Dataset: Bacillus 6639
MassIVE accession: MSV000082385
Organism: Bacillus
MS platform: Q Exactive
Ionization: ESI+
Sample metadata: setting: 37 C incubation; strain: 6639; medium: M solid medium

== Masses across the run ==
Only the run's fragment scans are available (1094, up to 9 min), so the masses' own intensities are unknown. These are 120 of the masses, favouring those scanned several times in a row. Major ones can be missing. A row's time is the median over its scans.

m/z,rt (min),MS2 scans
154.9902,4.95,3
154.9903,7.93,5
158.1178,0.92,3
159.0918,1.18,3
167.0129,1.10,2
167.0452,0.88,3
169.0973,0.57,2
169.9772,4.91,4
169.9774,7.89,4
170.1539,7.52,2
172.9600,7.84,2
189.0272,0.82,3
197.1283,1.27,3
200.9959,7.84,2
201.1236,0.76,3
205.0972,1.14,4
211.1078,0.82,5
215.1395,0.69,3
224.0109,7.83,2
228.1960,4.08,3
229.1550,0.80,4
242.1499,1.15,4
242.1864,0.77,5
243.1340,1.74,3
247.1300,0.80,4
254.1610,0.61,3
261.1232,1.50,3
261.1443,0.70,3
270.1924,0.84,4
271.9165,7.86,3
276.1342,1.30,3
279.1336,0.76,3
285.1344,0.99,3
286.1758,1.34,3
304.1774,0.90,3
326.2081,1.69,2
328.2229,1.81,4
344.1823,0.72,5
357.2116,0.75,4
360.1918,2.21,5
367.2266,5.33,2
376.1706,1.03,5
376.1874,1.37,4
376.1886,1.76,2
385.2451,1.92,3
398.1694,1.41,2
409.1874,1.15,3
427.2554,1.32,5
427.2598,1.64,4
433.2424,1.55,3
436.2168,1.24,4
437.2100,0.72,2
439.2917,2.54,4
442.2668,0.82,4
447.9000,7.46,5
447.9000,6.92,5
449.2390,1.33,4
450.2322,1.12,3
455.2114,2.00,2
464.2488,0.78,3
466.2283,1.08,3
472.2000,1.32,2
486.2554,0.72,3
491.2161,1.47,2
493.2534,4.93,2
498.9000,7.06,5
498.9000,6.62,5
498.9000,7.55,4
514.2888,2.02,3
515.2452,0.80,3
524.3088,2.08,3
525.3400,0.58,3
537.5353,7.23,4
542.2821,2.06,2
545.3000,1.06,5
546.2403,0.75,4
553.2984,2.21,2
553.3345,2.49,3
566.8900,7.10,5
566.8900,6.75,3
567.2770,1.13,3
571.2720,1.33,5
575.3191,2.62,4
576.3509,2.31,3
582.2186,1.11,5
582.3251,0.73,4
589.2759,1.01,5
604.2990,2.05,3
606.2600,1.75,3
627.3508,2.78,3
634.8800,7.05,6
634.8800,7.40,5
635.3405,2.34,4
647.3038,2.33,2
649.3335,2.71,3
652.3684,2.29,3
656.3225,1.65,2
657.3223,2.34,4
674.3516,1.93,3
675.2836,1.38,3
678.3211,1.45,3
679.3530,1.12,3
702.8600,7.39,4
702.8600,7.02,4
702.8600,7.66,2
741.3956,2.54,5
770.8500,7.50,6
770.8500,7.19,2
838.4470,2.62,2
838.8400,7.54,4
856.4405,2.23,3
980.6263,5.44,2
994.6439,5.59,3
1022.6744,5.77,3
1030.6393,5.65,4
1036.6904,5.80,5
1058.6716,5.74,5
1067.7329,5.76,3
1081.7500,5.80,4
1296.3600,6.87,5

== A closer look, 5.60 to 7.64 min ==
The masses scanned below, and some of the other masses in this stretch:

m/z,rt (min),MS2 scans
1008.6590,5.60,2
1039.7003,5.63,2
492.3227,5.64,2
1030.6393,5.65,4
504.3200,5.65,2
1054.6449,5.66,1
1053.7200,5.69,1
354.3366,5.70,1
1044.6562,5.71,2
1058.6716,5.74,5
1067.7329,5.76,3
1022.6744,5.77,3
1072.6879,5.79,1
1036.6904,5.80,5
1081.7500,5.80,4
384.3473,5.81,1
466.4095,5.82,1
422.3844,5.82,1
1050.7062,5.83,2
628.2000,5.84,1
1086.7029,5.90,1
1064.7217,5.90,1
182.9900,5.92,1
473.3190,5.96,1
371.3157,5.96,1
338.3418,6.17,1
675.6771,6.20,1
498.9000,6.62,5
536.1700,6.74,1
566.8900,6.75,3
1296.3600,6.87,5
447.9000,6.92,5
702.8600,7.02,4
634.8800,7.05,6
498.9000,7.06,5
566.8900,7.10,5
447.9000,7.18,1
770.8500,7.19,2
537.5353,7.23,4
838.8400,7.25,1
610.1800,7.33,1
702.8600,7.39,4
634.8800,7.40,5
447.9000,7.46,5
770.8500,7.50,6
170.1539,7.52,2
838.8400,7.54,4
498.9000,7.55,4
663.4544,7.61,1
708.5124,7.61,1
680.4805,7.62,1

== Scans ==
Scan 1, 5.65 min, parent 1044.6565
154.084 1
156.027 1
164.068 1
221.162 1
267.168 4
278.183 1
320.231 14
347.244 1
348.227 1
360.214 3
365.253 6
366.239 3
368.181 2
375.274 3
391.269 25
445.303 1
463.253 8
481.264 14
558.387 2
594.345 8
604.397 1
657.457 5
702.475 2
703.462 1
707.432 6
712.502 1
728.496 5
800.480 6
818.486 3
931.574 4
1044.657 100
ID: Surfactin B, C52H91N7O13, [M+Na]+, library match (level 2). SMILES CC(C)CCCCCCCCC1CC(=O)NC(CCC(=O)O)C(=O)NC(CC(C)C)C(=O)NC(CC(C)C)C(=O)NC(C(C)C)C(=O)NC(CC(=O)O)C(=O)NC(CC(C)C)C(=O)NC(CC(C)C)C(=O)O1 Branching and double-bond position are not determined by this spectrum.
Annotated peaks:
267.168 C12H24N2NaO3+
1044.657 C52H91N7NaO13+ (precursor)

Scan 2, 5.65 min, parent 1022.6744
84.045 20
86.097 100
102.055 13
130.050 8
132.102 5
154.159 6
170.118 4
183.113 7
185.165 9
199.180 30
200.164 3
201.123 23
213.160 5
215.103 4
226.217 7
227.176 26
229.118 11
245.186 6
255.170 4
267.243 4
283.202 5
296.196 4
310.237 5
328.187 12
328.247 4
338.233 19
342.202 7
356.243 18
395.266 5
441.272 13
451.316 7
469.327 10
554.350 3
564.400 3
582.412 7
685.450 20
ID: Appears at about the same time as scan 1, and together they fit one molecule, C52H91N7O13, as [M+Na]+ there and [M+H]+ here. So this ion is probably C52H92N7O13+.
Annotated peaks:
84.045 C4H6NO+
86.097 C5H12N+
102.055 C4H8NO2+
130.050 C5H8NO3+
132.102 C6H14NO2+
154.159 C10H20N+
170.118 C9H16NO2+
183.113 C9H15N2O2+
185.165 C10H21N2O+
199.180 C11H23N2O+
201.123 C9H17N2O3+
213.160 C11H21N2O2+
226.217 C14H28NO+
227.176 C12H23N2O2+
229.118 C10H17N2O4+
245.186 C12H25N2O3+
283.202 C15H27N2O3+
296.196 C15H26N3O3+
310.237 C18H32NO3+

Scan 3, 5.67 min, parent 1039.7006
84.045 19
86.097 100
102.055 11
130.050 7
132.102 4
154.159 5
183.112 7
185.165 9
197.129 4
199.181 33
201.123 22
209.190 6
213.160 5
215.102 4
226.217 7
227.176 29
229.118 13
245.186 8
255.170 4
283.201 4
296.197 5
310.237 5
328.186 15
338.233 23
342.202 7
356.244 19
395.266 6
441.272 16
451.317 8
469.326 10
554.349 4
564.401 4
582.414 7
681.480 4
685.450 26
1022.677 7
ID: Elutes with scan 1, and the two masses fit one molecule, C52H91N7O13, as [M+Na]+ there and [M+NH4]+ here. [M+NH4]+ of C52H91N7O13: Surfactin B, CC(C)CCCCCCCCC1CC(=O)NC(CCC(=O)O)C(=O)NC(CC(C)C)C(=O)NC(CC(C)C)C(=O)NC(C(C)C)C(=O)NC(CC(=O)O)C(=O)NC(CC(C)C)C(=O)NC(CC(C)C)C(=O)O1, or an isomer much like it. (p = 0.98).
Candidates for C52H91N7O13 [M+NH4]+, with the chance of each:
Surfactin B, CC(C)CCCCCCCCC1CC(=O)NC(CCC(=O)O)C(=O)NC(CC(C)C)C(=O)NC(CC(C)C)C(=O)NC(C(C)C)C(=O)NC(CC(=O)O)C(=O)NC(CC(C)C)C(=O)NC(CC(C)C)C(=O)O1 (17%)
Surfactin, CCCCCCCCCCCC1CC(=O)NC(CCC(=O)O)C(=O)NC(CC(C)C)C(=O)NC(CC(C)C)C(=O)NC(C(C)C)C(=O)NC(CC(=O)O)C(=O)NC(CC(C)C)C(=O)NC(CC(C)C)C(=O)O1 (9%)
CCC(C)C1NC(=O)C(CC(C)C)NC(=O)C(CC(=O)O)NC(=O)C(C(C)C)NC(=O)C(CC(C)C)NC(=O)C(CC(C)C)NC(=O)C(CCC(=O)O)NC(=O)CC(CCCCCCCCC(C)C)OC1=O (6%)
CCC(C)CCCCCCCC1CC(=O)NC(CCC(=O)O)C(=O)NC(CC(C)C)C(=O)NC(CC(C)C)C(=O)NC(C(C)C)C(=O)NC(CC(=O)O)C(=O)NC(CC(C)C)C(=O)NC(CC(C)C)C(=O)O1 (4%)
something else (64%)
Annotated peaks:
84.045 C4H6NO+
86.097 C5H12N+
102.055 C4H8NO2+
130.050 C5H8NO3+
132.102 C6H14NO2+
154.159 C10H20N+
183.112 C9H15N2O2+
185.165 C10H21N2O+
199.181 C11H23N2O+
201.123 C9H17N2O3+
209.190 C14H25O+
213.160 C11H21N2O2+
226.217 C14H28NO+
227.176 C12H23N2O2+
229.118 C10H17N2O4+
245.186 C12H25N2O3+
283.201 C15H27N2O3+
296.197 C15H26N3O3+
310.237 C18H32NO3+
328.186 C15H26N3O5+
1022.677 C52H92N7O13+ (NH3 lost)

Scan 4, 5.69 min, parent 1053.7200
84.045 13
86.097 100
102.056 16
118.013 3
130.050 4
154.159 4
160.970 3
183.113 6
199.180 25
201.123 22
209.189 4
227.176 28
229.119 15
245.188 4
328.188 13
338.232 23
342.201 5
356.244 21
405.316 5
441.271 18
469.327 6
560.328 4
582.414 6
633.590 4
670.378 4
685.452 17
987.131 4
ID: [M+NH4]+ of C53H93N7O13; a weak lead is CCCCCCCCCCCCCC1CC(=O)NC(CCC(=O)O)C(=O)NC(C(C)C)C(=O)NC(CC(C)C)C(=O)NC(C(C)C)C(=O)NC(CC(=O)O)C(=O)NC(CC(C)C)C(=O)NC(CC(C)C)C(=O)O1 or something close to it. (p = 0.53).
Annotated peaks:
84.045 C4H6NO+
86.097 C5H12N+
102.056 C4H8NO2+
130.050 C5H8NO3+
183.113 C9H15N2O2+
199.180 C11H23N2O+
201.123 C9H17N2O3+
227.176 C12H23N2O2+
405.316 C29H41O+

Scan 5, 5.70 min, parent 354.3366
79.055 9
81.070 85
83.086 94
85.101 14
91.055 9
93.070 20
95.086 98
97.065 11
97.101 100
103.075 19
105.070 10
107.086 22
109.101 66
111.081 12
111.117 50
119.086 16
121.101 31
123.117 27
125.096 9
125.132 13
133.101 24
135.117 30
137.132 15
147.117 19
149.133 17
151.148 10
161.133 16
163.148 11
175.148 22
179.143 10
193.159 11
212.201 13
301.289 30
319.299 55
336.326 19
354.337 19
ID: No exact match. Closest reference: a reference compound, NCCCCCCCCCCCCCCCC(=O)C1CCCCC1 ([M+H]+ 338.3417), shifted by +15.9949 (+O). That gives C22H43NO2 ([M+H]+). The formula is firmer than the structure.
Annotated peaks:
81.070 C6H9+
83.086 C6H11+
85.101 C6H13+
93.070 C7H9+
95.086 C7H11+
97.065 C6H9O+
97.101 C7H13+
107.086 C8H11+
109.101 C8H13+
111.081 C7H11O+
111.117 C8H15+
121.101 C9H13+
123.117 C9H15+
125.096 C8H13O+
125.132 C9H17+
135.117 C10H15+
149.133 C11H17+
163.148 C12H19+
179.143 C12H19O+
319.299 C22H39O+ (H2O + NH3 lost)
354.337 C22H44NO2+ (precursor)

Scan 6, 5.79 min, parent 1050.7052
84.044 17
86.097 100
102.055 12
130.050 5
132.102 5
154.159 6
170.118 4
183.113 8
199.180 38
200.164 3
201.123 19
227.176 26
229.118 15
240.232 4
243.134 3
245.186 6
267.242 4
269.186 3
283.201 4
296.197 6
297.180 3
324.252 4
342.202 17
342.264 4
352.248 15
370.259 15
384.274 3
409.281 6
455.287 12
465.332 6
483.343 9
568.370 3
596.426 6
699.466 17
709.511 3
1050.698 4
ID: Likely formula C54H95N7O13 ([M+H]+, ion C54H96N7O13+). (p = 0.98).
Candidates for C54H95N7O13 [M+H]+, with the chance of each:
CC(C)CCCCCCCCCC1CC(=O)NC(CCC(=O)O)C(=O)NC(CC(C)C)C(=O)NC(CC(C)C)C(=O)NC(CC(C)C)C(=O)NC(CC(=O)O)C(=O)NC(CC(C)C)C(=O)NC(CC(C)C)C(=O)O1 (in silico) (19%)
[Ile4,7]Surfactin, CCCCCCCCCCCCC1CC(=O)NC(CCC(=O)O)C(=O)NC(CC(C)C)C(=O)NC(CC(C)C)C(=O)NC(C(C)CC)C(=O)NC(CC(=O)O)C(=O)NC(CC(C)C)C(=O)NC(C(C)CC)C(=O)O1 (3%)
something else (78%)
Annotated peaks:
84.044 C4H6NO+
86.097 C5H12N+
102.055 C4H8NO2+
130.050 C5H8NO3+
132.102 C6H14NO2+
154.159 C10H20N+
170.118 C9H16NO2+
183.113 C9H15N2O2+
199.180 C11H23N2O+
201.123 C9H17N2O3+
227.176 C12H23N2O2+
229.118 C10H17N2O4+
240.232 C15H30NO+
245.186 C12H25N2O3+
267.242 C16H31N2O+
283.201 C15H27N2O3+
296.197 C15H26N3O3+
324.252 C15H30N7O+
1050.698 C54H96N7O13+ (precursor)

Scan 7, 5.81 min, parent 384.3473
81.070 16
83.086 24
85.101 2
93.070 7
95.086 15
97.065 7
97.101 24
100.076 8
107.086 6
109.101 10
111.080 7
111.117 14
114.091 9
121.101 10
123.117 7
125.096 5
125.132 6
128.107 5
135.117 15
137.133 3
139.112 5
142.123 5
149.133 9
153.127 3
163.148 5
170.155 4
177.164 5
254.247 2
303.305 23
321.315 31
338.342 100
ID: Likely formula C23H45NO3 ([M+H]+, ion C23H46NO3+). (p = 0.98).
Candidates for C23H45NO3 [M+H]+, with the chance of each:
23-amino-23-oxotricosanoic acid, NC(=O)CCCCCCCCCCCCCCCCCCCCCC(=O)O (14%)
something else (86%)
Annotated peaks:
81.070 C6H9+
83.086 C6H11+
93.070 C7H9+
95.086 C7H11+
97.065 C6H9O+
97.101 C7H13+
100.076 C5H10NO+
107.086 C8H11+
109.101 C8H13+
111.080 C7H11O+
111.117 C8H15+
114.091 C6H12NO+
121.101 C9H13+
123.117 C9H15+
125.096 C8H13O+
125.132 C9H17+
128.107 C7H14NO+
135.117 C10H15+
139.112 C9H15O+
142.123 C8H16NO+
149.133 C11H17+
163.148 C12H19+
177.164 C13H21+
303.305 C22H39+
321.315 C22H41O+ (CH5NO2 lost)
338.342 C22H44NO+ (CH2O2 lost)

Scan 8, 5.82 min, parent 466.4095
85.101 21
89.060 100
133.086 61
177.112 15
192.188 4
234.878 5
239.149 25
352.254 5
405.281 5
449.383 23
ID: [M+NH4]+ of C25H52O6; a weak lead is CCCCCCCCCCCCCCCOCCOCCOCCOCCOCCO or something close to it. (p = 0.52).
Annotated peaks:
85.101 C6H13+
239.149 C10H23O6+
449.383 C25H53O6+ (NH3 lost)

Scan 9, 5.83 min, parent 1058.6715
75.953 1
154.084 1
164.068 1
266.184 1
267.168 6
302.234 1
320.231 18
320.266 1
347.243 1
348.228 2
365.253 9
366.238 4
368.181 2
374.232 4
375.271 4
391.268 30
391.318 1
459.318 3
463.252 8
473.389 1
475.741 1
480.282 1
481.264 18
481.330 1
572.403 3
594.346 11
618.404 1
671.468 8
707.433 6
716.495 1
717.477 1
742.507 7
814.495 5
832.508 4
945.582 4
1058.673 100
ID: Comes out with scan 4, and together they fit one molecule, C53H93N7O13, as [M+NH4]+ there and [M+Na]+ here. The ion is then C53H93N7NaO13+.
Annotated peaks:
267.168 C12H24N2NaO3+
348.228 C19H30N3O3+
375.271 C16H35N6O4+
1058.673 C53H93N7NaO13+ (precursor)

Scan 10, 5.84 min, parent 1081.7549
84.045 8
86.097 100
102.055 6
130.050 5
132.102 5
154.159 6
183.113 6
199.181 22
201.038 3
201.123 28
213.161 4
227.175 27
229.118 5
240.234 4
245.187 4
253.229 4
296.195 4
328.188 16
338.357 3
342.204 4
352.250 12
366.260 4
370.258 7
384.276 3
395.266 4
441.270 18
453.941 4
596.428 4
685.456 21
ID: Likely formula C55H97N7O13 ([M+NH4]+, ion C55H101N8O13+). (p = 0.93).
Annotated peaks:
84.045 C4H6NO+
86.097 C5H12N+
102.055 C4H8NO2+
130.050 C5H8NO3+
132.102 C6H14NO2+
154.159 C10H20N+
183.113 C9H15N2O2+
199.181 C11H23N2O+
201.123 C9H17N2O3+
227.175 C12H23N2O2+
229.118 C10H17N2O4+
245.187 C12H25N2O3+

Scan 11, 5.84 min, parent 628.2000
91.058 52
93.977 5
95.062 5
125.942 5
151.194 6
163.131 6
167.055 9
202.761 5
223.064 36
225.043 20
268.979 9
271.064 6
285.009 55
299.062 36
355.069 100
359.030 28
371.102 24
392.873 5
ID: Likely siloxane background ion. (p = 0.95)

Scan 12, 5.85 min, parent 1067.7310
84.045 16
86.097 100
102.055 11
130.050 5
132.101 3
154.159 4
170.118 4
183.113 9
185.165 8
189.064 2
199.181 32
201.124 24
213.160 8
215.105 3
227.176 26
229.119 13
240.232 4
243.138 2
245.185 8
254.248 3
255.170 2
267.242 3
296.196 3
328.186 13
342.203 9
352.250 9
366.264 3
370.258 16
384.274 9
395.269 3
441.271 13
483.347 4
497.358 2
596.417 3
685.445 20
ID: Comes out with scan 6, and together they fit one molecule, C54H95N7O13, as [M+H]+ there and [M+NH4]+ here. [M+NH4]+ of C54H95N7O13: Surfactin D, CC(C)CCCCCCCCCCC1CC(=O)NC(CCC(=O)O)C(=O)NC(CC(C)C)C(=O)NC(CC(C)C)C(=O)NC(C(C)C)C(=O)NC(CC(=O)O)C(=O)NC(CC(C)C)C(=O)NC(CC(C)C)C(=O)O1, or an isomer much like it. (p = 0.96).
Candidates for C54H95N7O13 [M+NH4]+, with the chance of each:
Surfactin D, CC(C)CCCCCCCCCCC1CC(=O)NC(CCC(=O)O)C(=O)NC(CC(C)C)C(=O)NC(CC(C)C)C(=O)NC(C(C)C)C(=O)NC(CC(=O)O)C(=O)NC(CC(C)C)C(=O)NC(CC(C)C)C(=O)O1 (14%)
CCCCCCCCCCCCCC1CC(=O)NC(CCC(=O)O)C(=O)NC(CC(C)C)C(=O)NC(CC(C)C)C(=O)NC(C(C)C)C(=O)NC(CC(=O)O)C(=O)NC(CC(C)C)C(=O)NC(CC(C)C)C(=O)O1 (in silico) (4%)
something else (82%)
Annotated peaks:
84.045 C4H6NO+
86.097 C5H12N+
102.055 C4H8NO2+
130.050 C5H8NO3+
170.118 C9H16NO2+
183.113 C9H15N2O2+
185.165 C10H21N2O+
199.181 C11H23N2O+
201.124 C9H17N2O3+
213.160 C11H21N2O2+
227.176 C12H23N2O2+
245.185 C12H25N2O3+
328.186 C15H26N3O5+

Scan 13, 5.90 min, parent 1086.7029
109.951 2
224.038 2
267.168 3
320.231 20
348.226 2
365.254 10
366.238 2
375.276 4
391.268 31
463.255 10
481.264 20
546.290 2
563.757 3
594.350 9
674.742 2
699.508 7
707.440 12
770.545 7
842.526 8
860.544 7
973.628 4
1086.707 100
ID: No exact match. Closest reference: Surfactin B, CC(C)CCCCCCCCC1CC(=O)NC(CCC(=O)O)C(=O)NC(CC(C)C)C(=O)NC(CC(C)C)C(=O)NC(C(C)C)C(=O)NC(CC(=O)O)C(=O)NC(CC(C)C)C(=O)NC(CC(C)C)C(=O)O1 ([M+Na]+ 1044.6567), shifted by +42.0470 (+C3H6). Formula C55H97N7O13, [M+Na]+. Most simply C3H6 more (longer chain), position undetermined. The scaffold is a hypothesis.
Annotated peaks:
348.226 C17H31N3NaO3+
1086.707 C55H97N7NaO13+ (precursor)

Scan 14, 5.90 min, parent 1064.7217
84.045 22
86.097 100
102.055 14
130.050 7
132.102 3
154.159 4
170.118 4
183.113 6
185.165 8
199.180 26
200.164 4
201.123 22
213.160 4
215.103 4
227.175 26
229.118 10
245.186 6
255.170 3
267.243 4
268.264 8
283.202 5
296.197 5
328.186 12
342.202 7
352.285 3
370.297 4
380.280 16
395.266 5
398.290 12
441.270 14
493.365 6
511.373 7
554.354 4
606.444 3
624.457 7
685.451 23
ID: Elutes with scan 13, and together they fit one molecule, C55H97N7O13, as [M+Na]+ there and [M+H]+ here. That would make the ion C55H98N7O13+.
Annotated peaks:
84.045 C4H6NO+
86.097 C5H12N+
102.055 C4H8NO2+
130.050 C5H8NO3+
132.102 C6H14NO2+
154.159 C10H20N+
170.118 C9H16NO2+
183.113 C9H15N2O2+
185.165 C10H21N2O+
199.180 C11H23N2O+
200.164 C11H22NO2+
201.123 C9H17N2O3+
213.160 C11H21N2O2+
227.175 C12H23N2O2+
229.118 C10H17N2O4+
245.186 C12H25N2O3+
255.170 C13H23N2O3+
267.243 C16H31N2O+
268.264 C17H34NO+
283.202 C15H27N2O3+
296.197 C15H26N3O3+
328.186 C15H26N3O5+
352.285 C21H38NO3+
606.444 C29H60N5O8+

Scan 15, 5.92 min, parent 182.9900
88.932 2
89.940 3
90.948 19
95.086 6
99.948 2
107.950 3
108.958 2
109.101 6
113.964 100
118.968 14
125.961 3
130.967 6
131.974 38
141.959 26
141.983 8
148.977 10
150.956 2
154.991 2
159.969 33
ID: Likely inorganic or metal-containing ion. (p = 0.80)

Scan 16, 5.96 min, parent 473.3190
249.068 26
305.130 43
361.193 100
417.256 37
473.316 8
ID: Likely formula C29H45O3P ([M+H]+, ion C29H46O3P+). (p = 0.92).
Candidates for C29H45O3P [M+H]+, with the chance of each:
CC(C)(C)c1ccc(OP(C)(=O)Oc2ccc(C(C)(C)C)cc2C(C)(C)C)c(C(C)(C)C)c1 (25%)
bis(2,4-ditert-butylphenyl) methyl phosphite, COP(Oc1ccc(C(C)(C)C)cc1C(C)(C)C)Oc1ccc(C(C)(C)C)cc1C(C)(C)C (14%)
Cc1cc(C(C)(C)C)c(OP(O)Oc2ccc(C(C)(C)C)cc2C(C)(C)C)c(C(C)(C)C)c1 (11%)
something else (50%)
Annotated peaks:
249.068 C13H14O3P+
305.130 C17H22O3P+
361.193 C21H30O3P+
417.256 C25H38O3P+ (C4H8 lost)
473.316 C29H46O3P+ (precursor)

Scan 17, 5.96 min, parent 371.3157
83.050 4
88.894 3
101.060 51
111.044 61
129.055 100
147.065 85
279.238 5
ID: Tentative: Di(2-ethylhexyl) adipate (C22H42O4, [M+H]+), CCCCC(CC)COC(=O)CCCCC(=O)OCC(CC)CCCC, or a close isomer.
Annotated peaks:
83.050 C5H7O+
101.060 C5H9O2+
111.044 C6H7O2+
129.055 C6H9O3+
147.065 C6H11O4+

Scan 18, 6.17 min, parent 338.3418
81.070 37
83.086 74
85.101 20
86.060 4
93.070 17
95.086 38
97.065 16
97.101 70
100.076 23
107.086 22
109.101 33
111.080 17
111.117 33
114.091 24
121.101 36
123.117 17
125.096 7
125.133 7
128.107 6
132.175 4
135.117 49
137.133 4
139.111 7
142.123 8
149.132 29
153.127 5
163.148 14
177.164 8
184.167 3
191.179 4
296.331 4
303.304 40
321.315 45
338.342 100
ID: Ion formula C22H44NO+; adduct and structure open. (p = 1.00). Likely class: Fatty Acyls. Possibly formed in the source.
Annotated peaks:
81.070 C6H9+
83.086 C6H11+
85.101 C6H13+
86.060 C4H8NO+
93.070 C7H9+
95.086 C7H11+
97.065 C6H9O+
97.101 C7H13+
100.076 C5H10NO+
107.086 C8H11+
109.101 C8H13+
111.080 C7H11O+
111.117 C8H15+
114.091 C6H12NO+
121.101 C9H13+
123.117 C9H15+
125.096 C8H13O+
125.133 C9H17+
128.107 C7H14NO+
135.117 C10H15+
137.133 C10H17+
139.111 C9H15O+
142.123 C8H16NO+
149.132 C11H17+
153.127 C10H17O+
163.148 C12H19+
177.164 C13H21+
296.331 C20H42N+ (C2H2O lost)
303.304 C22H39+ (H2O + NH3 lost)
321.315 C22H41O+ (NH3 lost)
338.342 C22H44NO+ (precursor)

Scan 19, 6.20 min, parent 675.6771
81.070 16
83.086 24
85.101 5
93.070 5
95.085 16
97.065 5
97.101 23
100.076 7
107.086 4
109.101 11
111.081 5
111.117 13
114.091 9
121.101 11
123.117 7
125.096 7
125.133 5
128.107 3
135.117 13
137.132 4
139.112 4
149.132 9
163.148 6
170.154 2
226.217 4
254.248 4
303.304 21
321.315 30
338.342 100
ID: Ion formula C44H87N2O2+; adduct and structure open. (p = 0.99).
Annotated peaks:
81.070 C6H9+
83.086 C6H11+
85.101 C6H13+
93.070 C7H9+
95.085 C7H11+
97.065 C6H9O+
97.101 C7H13+
100.076 C5H10NO+
109.101 C8H13+
111.081 C7H11O+
111.117 C8H15+
114.091 C6H12NO+
121.101 C9H13+
123.117 C9H15+
125.096 C8H13O+
125.133 C9H17+
135.117 C10H15+
137.132 C10H17+
149.132 C11H17+
163.148 C12H19+
303.304 C22H39+
321.315 C22H41O+
338.342 C22H44NO+

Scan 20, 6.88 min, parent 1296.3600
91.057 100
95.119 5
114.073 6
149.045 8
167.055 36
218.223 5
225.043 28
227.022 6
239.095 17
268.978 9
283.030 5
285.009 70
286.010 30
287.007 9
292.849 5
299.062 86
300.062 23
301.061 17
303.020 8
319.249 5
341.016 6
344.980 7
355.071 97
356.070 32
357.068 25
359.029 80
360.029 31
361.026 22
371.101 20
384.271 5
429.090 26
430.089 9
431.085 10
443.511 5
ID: Likely siloxane background ion. (p = 0.95)

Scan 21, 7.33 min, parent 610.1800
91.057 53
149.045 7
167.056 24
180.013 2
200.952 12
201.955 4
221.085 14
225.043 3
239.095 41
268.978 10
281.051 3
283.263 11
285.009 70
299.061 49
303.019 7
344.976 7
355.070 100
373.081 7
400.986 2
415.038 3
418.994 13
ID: Likely siloxane background ion. (p = 0.95)

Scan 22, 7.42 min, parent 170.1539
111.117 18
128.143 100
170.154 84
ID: Likely formula C10H19NO ([M+H]+, ion C10H20NO+). (p = 0.90).
Candidates for C10H19NO [M+H]+, with the chance of each:
1-(azonan-1-yl)ethanone, CC(=O)N1CCCCCCCC1 (14%)
something else (86%)
Annotated peaks:
111.117 C8H15+ (C2H5NO lost)
128.143 C8H18N+ (C2H2O lost)
170.154 C10H20NO+ (precursor)

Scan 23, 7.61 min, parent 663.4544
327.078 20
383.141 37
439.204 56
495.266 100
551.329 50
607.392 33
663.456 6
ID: Putatively Tris(2,4-di-tert-butylphenyl)phosphate (C42H63O4P, [M+H]+): CC(C)(C)c1ccc(OP(=O)(Oc2ccc(C(C)(C)C)cc2C(C)(C)C)Oc2ccc(C(C)(C)C)cc2C(C)(C)C)c(C(C)(C)C)c1.
Annotated peaks:
383.141 C22H24O4P+
439.204 C26H32O4P+
495.266 C30H40O4P+
551.329 C34H48O4P+
607.392 C38H56O4P+ (C4H8 lost)
663.456 C42H64O4P+ (precursor)

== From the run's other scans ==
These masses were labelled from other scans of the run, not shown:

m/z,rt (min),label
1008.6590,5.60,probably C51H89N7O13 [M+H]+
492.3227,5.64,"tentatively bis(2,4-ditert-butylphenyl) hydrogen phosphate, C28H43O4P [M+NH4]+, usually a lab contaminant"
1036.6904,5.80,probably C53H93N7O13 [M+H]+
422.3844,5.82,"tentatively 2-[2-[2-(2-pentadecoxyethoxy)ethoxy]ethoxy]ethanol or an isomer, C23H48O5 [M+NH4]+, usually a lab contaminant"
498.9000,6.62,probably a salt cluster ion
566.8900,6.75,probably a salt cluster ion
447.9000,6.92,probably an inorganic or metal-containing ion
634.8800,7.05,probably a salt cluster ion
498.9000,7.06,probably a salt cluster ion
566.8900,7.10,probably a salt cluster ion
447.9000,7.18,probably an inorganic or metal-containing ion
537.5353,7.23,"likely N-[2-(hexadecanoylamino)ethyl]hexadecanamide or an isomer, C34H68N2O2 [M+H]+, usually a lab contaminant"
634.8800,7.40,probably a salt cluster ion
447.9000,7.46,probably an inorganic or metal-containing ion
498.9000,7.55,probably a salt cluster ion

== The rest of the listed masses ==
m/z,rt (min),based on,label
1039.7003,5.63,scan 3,"Surfactin B or an isomer, C52H91N7O13 [M+NH4]+"
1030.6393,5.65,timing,probably [M+Na]+ of the molecule that gives 1008.6590 (C51H89N7O13)
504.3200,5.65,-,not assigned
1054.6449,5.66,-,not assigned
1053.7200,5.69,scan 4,"tentatively CCCCCCCCCCCCCC1CC(=O)NC(CCC(=O)O)C(=O)NC(C(C)C)C(=O)NC(CC(C)C)C(=O)NC(C(C)C)C(=O)NC(CC(=O)O)C(=O)NC(CC(C)C)C(=O)NC(CC(C)C)C(=O)O1 or an isomer, C53H93N7O13 [M+NH4]+"
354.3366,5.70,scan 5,probably C22H43NO2 [M+H]+
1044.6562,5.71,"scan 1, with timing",probably [M+Na]+ of the molecule that gives 1039.7003 (Surfactin B or an isomer)
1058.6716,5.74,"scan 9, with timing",probably [M+Na]+ of the molecule that gives 1053.7200 (C53H93N7O13)
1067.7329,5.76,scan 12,"Surfactin D or an isomer, C54H95N7O13 [M+NH4]+"
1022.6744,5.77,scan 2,probably C52H91N7O13 [M+H]+
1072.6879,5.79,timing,probably [M+Na]+ of the molecule that gives 1067.7329 (Surfactin D or an isomer)
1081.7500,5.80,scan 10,probably C55H97N7O13 [M+NH4]+
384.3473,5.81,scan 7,probably C23H45NO3 [M+H]+
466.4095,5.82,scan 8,"tentatively CCCCCCCCCCCCCCCOCCOCCOCCOCCOCCO or an isomer, C25H52O6 [M+NH4]+, usually a lab contaminant"
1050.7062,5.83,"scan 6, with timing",probably [M+H]+ of the molecule that gives 1067.7329 (Surfactin D or an isomer)
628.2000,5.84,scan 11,probably a siloxane background ion
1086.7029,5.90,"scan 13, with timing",probably [M+Na]+ of the molecule that gives 1064.7217 (C55H97N7O13)
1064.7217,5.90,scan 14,probably C55H97N7O13 [M+H]+
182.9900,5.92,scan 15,probably an inorganic or metal-containing ion
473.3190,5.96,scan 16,probably C29H45O3P [M+H]+
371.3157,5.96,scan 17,"tentatively Di(2-ethylhexyl) adipate or an isomer, C22H42O4 [M+H]+, usually a lab contaminant"
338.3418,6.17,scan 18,C22H44NO+
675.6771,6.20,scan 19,C44H87N2O2+
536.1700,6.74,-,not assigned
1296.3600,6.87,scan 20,probably a siloxane background ion
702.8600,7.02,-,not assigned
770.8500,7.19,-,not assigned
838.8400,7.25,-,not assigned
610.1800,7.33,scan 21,probably a siloxane background ion
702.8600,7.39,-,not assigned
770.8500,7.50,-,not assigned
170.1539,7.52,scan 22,probably C10H19NO [M+H]+
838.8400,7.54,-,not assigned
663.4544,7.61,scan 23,"putatively Tris(2,4-di-tert-butylphenyl)phosphate, C42H63O4P [M+H]+, usually a lab contaminant"
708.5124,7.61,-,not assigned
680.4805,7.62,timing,"probably [M+NH4]+ of the molecule that gives 663.4544 (putatively Tris(2,4-di-tert-butylphenyl)phosphate), usually a lab contaminant"

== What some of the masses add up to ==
- At 5.60 min, 2 masses probably come from one molecule, C51H89N7O13: 1008.6590 [M+H]+ and 1030.6393 [M+Na]+.
- At 5.63 min, 2 masses probably come from one molecule, Surfactin B or an isomer (C52H91N7O13): 1039.7003 [M+NH4]+ and 1044.6562 [M+Na]+.
- At 5.69 min, 2 masses probably come from one molecule, tentatively CCCCCCCCCCCCCC1CC(=O)NC(CCC(=O)O)C(=O)NC(C(C)C)C(=O)NC(CC(C)C)C(=O)NC(C(C)C)C(=O)NC(CC(=O)O)C(=O)NC(CC(C)C)C(=O)NC(CC(C)C)C(=O)O1 or an isomer (C53H93N7O13): 1053.7200 [M+NH4]+ and 1058.6716 [M+Na]+.
- At 5.76 min, 3 masses probably come from one molecule, Surfactin D or an isomer (C54H95N7O13): 1067.7329 [M+NH4]+, 1050.7062 [M+H]+ and 1072.6879 [M+Na]+.
- At 5.90 min, 2 masses probably come from one molecule, C55H97N7O13: 1064.7217 [M+H]+ and 1086.7029 [M+Na]+.
- At 7.61 min, 2 masses probably come from one molecule, putatively Tris(2,4-di-tert-butylphenyl)phosphate (C42H63O4P), usually a lab contaminant: 663.4544 [M+H]+ and 680.4805 [M+NH4]+.